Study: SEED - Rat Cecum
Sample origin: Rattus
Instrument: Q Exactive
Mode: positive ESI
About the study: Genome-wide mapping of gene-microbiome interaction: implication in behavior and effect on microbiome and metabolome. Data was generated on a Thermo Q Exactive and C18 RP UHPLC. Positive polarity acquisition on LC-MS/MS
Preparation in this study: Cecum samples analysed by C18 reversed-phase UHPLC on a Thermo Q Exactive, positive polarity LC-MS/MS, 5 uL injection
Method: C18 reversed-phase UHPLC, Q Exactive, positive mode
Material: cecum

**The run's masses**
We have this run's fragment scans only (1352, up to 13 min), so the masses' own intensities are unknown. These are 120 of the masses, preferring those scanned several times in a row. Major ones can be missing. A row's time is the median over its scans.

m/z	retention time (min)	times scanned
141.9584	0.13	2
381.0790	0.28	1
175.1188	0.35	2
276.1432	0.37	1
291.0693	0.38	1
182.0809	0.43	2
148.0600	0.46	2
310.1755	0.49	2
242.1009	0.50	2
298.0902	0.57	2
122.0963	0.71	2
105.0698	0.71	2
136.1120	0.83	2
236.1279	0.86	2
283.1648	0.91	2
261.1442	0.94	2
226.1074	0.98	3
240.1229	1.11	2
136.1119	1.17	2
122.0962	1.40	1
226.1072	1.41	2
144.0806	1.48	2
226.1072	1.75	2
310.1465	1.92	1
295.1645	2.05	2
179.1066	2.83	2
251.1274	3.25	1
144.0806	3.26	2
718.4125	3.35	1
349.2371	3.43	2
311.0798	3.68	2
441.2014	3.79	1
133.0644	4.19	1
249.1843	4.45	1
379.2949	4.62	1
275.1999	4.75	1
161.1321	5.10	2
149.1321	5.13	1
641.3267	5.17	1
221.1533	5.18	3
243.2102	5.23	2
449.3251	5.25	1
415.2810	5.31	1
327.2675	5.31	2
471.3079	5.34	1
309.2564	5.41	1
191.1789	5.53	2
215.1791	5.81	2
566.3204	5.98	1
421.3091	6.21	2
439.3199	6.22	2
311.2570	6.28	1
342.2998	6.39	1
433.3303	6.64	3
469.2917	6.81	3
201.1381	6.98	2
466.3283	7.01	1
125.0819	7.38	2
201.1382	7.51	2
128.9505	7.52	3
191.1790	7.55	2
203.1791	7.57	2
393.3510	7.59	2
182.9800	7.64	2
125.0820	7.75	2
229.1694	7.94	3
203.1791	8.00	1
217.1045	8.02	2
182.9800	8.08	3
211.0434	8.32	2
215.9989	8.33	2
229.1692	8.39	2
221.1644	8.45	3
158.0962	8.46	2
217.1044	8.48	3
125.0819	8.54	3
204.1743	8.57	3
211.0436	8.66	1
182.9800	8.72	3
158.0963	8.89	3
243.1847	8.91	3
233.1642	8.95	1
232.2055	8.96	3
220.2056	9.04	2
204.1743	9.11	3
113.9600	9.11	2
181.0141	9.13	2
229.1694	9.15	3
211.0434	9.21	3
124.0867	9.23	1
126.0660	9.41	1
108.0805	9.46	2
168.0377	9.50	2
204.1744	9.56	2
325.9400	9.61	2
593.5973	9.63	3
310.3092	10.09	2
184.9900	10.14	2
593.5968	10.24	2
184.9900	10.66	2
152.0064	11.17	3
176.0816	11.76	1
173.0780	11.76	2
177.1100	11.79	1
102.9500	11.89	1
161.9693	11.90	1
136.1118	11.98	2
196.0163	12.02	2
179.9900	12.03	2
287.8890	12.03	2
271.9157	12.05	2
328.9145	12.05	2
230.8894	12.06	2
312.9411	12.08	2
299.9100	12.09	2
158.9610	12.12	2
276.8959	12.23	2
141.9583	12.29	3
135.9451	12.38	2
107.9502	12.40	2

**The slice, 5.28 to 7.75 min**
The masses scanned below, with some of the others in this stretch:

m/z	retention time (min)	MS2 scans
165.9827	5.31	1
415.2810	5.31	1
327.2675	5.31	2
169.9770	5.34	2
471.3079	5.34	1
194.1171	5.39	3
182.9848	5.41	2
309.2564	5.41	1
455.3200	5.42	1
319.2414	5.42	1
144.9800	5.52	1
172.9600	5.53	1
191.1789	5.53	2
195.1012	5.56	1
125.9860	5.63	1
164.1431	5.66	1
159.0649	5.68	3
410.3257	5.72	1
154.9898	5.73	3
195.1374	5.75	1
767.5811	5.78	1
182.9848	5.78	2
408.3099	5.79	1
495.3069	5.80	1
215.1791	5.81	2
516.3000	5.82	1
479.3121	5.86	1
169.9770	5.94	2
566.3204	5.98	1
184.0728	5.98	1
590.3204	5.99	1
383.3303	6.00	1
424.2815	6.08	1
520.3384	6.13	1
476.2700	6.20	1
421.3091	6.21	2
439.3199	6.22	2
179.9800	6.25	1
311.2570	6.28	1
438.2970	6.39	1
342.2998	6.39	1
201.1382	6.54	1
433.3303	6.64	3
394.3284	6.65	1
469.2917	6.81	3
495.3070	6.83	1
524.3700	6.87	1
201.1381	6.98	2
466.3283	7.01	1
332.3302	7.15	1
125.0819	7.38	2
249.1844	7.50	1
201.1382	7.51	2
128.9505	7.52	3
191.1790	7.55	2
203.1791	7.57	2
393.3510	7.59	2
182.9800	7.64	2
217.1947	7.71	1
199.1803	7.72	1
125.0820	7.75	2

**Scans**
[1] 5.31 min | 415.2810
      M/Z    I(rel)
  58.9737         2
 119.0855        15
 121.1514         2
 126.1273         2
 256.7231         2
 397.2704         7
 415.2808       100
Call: Composition C24H40NaO4+; not identified further. A better scan would help confirm this.
Peak assignments:
119.0855 C9H11+
397.2704 C24H38NaO3+ loss of H2O
415.2808 C24H40NaO4+ (precursor)
Ranked candidates for C24H40O4 [M+Na]+:
Deoxycholic acid, CC(CCC(=O)O)C1CCC2C3CCC4CC(O)CCC4(C)C3CC(O)C12C, p=12%
C=C1CCC2C(C)(COC(C)=O)CCCC2(C)C1CCC(C)CCOC(C)=O, p=7%
ChenoDeoxyCholic acid, CC(CCC(=O)O)C1CCC2C3C(O)CC4CC(O)CCC4(C)C3CCC12C, p=6%
none of these, p=75%

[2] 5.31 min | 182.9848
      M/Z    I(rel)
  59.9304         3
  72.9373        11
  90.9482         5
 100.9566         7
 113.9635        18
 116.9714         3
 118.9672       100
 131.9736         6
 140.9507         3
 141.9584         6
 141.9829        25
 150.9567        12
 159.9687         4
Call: Reads as inorganic or metal-containing ion.

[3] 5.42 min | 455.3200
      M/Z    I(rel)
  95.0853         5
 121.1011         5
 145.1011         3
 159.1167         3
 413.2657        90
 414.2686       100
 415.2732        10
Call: Best ion formula, uncertain: C22H47O9+. The call may need more than this one scan. Some main peaks are unassigned, so the spectrum may be mixed.

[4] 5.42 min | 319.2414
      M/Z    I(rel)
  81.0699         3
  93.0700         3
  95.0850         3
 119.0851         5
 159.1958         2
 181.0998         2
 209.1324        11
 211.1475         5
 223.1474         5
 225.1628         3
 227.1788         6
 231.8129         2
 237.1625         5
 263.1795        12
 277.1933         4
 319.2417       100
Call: Best ion formula, uncertain: C24H31+.
Peak assignments:
81.0699 C6H9+
93.0700 C7H9+
95.0850 C7H11+
119.0851 C9H11+
209.1324 C16H17+ loss of C8H14
211.1475 C16H19+ loss of C8H12
223.1474 C17H19+ loss of C7H12
225.1628 C17H21+ loss of C7H10
227.1788 C17H23+ loss of C7H8
237.1625 C18H21+ loss of C6H10
263.1795 C20H23+ loss of C4H8
319.2417 C24H31+ (precursor)

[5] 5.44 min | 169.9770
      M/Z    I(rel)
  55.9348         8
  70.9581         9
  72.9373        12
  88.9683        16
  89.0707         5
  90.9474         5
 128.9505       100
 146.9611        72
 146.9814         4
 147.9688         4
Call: Reads as inorganic or metal-containing ion.

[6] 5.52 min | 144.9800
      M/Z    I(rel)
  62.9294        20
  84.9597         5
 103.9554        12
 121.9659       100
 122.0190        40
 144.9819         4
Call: Reads as inorganic or metal-containing ion.

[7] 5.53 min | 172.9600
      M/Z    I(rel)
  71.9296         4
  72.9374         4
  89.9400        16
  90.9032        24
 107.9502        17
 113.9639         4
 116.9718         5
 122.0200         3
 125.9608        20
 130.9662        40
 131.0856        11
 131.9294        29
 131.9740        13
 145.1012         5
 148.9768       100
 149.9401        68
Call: Reads as inorganic or metal-containing ion.

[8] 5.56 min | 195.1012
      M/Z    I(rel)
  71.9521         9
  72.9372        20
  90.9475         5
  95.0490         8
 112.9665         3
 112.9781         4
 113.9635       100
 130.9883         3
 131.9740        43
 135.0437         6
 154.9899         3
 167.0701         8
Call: Ion C11H15O3+, likely [M+H]+ of C11H14O3; structure open. Some main peaks are unassigned, so the spectrum may be mixed.

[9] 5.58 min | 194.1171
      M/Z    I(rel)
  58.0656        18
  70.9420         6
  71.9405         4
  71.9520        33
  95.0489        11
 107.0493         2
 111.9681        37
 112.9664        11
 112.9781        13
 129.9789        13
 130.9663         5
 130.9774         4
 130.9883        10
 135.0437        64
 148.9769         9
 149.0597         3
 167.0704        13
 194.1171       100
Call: Ion C11H16NO2+, likely [M]+ of C11H16NO2; structure open.

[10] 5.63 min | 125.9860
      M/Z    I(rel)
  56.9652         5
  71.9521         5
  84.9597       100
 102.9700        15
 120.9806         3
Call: Reads as calcium adduct ion (CaC3H4NO2+).

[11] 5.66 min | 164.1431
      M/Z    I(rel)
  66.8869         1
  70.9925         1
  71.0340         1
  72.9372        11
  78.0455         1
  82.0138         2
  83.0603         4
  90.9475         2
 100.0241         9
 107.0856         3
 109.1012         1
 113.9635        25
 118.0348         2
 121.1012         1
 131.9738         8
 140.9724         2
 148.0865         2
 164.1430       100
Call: Reads as inorganic or metal-containing ion. A better scan would help confirm this.

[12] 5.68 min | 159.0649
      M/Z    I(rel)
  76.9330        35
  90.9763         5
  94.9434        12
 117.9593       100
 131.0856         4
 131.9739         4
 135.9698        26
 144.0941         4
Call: Reads as inorganic or metal-containing ion.

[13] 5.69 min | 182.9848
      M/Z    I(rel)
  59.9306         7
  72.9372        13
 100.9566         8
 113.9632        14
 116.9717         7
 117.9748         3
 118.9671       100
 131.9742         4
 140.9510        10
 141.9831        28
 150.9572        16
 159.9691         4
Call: Reads as inorganic or metal-containing ion.

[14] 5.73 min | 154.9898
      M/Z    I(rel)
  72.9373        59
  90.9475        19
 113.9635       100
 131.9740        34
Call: Reads as inorganic or metal-containing ion.

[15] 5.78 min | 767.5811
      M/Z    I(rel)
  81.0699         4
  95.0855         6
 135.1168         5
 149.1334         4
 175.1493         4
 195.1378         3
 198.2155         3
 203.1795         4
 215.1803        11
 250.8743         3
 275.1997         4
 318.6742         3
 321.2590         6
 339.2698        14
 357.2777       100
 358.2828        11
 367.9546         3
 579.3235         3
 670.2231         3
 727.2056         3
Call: [M+H]+ of C48H78O7; probably CC(CCC(=O)O)C1CCC2C3C(O)CC4CC(OC(=O)CCC(C)C5CCC6C7CCC8CC(O)CCC8(C)C7CC(O)C56C)CCC4(C)C3CCC12C or a near isomer. Likely class: Steroids and steroid derivatives. A better scan would help confirm this.
Peak assignments:
95.0855 C7H11+
135.1168 C10H15+
275.1997 C18H27O2+
357.2777 C24H37O2+

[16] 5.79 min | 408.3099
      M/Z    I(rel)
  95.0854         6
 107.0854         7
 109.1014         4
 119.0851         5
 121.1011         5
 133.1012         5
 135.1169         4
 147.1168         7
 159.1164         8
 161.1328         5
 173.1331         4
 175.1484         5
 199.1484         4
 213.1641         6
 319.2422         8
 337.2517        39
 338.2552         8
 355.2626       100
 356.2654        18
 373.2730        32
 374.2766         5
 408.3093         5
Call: [M+NH4]+ of C24H38O4; a weak lead is 7alpha-hydroxy-3-oxo-5beta-cholan-24-oate, CC(CCC(=O)O)C1CCC2C3C(O)CC4CC(=O)CCC4(C)C3CCC12C or something close to it. Likely class: Steroids and steroid derivatives.
Peak assignments:
95.0854 C7H11+
107.0854 C8H11+
109.1014 C8H13+
119.0851 C9H11+
121.1011 C9H13+
133.1012 C10H13+
135.1169 C10H15+
147.1168 C11H15+
159.1164 C12H15+
161.1328 C12H17+
173.1331 C13H17+
175.1484 C13H19+
213.1641 C16H21+
319.2422 C24H31+
337.2517 C24H33O+
355.2626 C24H35O2+ loss of 2 H2O + NH3
373.2730 C24H37O3+ loss of H2O + NH3
408.3093 C24H42NO4+ (precursor)

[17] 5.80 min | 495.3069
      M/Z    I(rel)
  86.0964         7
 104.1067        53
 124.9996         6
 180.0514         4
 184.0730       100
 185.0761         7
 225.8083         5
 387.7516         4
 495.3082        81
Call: Fragments with one fitting formula: 104.1067 C5H14NO+, 86.0964 C5H12N+. Formula: undetermined. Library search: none.

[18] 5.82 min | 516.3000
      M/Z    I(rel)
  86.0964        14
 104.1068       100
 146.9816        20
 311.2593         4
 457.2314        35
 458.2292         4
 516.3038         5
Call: Fragments with one fitting formula: 104.1068 C5H14NO+, 86.0964 C5H12N+. Formula: undetermined. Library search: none.

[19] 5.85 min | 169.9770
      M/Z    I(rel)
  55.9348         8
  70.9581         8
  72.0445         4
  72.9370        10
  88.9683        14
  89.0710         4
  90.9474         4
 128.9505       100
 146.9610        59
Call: Reads as inorganic or metal-containing ion.

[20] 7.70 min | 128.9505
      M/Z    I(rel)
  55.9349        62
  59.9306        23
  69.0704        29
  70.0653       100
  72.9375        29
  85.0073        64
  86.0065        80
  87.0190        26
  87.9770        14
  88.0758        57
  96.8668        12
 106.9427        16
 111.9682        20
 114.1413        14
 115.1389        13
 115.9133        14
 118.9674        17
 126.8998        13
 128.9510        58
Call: Reads as iron adduct ion (FeC2H3NO2+). A better scan would help confirm this.

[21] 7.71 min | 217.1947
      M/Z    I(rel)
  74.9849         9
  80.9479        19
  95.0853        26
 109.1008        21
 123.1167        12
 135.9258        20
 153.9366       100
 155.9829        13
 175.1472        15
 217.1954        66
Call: Composition C16H25+; not identified further. A better scan would help confirm this.

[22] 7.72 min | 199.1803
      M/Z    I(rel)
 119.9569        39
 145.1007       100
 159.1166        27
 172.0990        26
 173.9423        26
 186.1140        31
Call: Composition C11H23N2O+; not identified further. A better scan would help confirm this. Some main peaks are unassigned, so the spectrum may be mixed.

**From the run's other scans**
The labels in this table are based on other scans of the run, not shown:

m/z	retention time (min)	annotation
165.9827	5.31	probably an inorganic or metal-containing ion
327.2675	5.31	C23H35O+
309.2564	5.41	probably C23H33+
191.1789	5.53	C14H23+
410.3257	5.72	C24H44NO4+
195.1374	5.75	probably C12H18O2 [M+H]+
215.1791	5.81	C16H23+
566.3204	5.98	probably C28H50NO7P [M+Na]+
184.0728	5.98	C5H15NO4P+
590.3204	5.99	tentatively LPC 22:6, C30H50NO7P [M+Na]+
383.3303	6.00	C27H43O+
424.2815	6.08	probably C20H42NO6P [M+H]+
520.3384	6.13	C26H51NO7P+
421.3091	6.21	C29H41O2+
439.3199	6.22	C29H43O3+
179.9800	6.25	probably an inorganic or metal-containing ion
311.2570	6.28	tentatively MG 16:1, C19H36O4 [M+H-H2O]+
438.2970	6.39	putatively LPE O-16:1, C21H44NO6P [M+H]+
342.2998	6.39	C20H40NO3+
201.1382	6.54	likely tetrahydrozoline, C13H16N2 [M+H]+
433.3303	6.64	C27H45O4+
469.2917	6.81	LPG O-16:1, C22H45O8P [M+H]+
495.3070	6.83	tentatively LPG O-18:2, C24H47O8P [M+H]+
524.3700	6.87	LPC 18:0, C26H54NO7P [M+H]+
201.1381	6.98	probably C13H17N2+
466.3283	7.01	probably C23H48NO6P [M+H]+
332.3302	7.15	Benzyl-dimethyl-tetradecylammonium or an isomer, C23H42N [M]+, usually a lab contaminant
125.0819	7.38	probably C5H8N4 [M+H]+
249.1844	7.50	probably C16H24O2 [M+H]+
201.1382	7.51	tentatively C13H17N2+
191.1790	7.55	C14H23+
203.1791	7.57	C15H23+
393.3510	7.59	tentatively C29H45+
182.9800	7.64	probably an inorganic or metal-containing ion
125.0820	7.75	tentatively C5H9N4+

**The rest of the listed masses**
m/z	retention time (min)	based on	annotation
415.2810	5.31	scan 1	probably C24H40NaO4+
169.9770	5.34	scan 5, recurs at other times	probably an inorganic or metal-containing ion (perhaps background, or a peak's tail)
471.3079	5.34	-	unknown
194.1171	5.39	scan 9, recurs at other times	probably C11H16NO2 [M]+ (perhaps background, or a peak's tail)
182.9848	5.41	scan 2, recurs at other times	probably an inorganic or metal-containing ion (perhaps background, or a peak's tail)
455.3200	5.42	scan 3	tentatively C22H47O9+ (the spectrum may be mixed)
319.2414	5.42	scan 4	tentatively C24H31+
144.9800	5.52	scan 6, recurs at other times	probably an inorganic or metal-containing ion (perhaps background, or a peak's tail)
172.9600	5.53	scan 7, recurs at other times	probably an inorganic or metal-containing ion (perhaps background, or a peak's tail)
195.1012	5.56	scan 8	probably C11H14O3 [M+H]+ (the spectrum may be mixed)
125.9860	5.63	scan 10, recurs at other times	probably a calcium adduct ion (perhaps background, or a peak's tail)
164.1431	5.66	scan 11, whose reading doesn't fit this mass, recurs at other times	unknown (perhaps background, or a peak's tail)
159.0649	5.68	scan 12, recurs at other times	probably an inorganic or metal-containing ion (perhaps background, or a peak's tail)
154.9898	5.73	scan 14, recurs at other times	probably an inorganic or metal-containing ion (perhaps background, or a peak's tail)
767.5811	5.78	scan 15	likely CC(CCC(=O)O)C1CCC2C3C(O)CC4CC(OC(=O)CCC(C)C5CCC6C7CCC8CC(O)CCC8(C)C7CC(O)C56C)CCC4(C)C3CCC12C or an isomer, C48H78O7 [M+H]+
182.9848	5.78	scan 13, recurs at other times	probably an inorganic or metal-containing ion (perhaps background, or a peak's tail)
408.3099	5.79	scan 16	tentatively 7alpha-hydroxy-3-oxo-5beta-cholan-24-oate or an isomer, C24H38O4 [M+NH4]+
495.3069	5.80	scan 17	unknown
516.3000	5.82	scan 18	unknown
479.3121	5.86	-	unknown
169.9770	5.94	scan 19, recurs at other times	probably an inorganic or metal-containing ion (perhaps background, or a peak's tail)
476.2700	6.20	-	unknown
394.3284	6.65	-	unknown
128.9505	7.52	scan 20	probably an iron adduct ion
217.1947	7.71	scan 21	probably C16H25+
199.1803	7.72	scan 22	probably C11H23N2O+ (the spectrum may be mixed)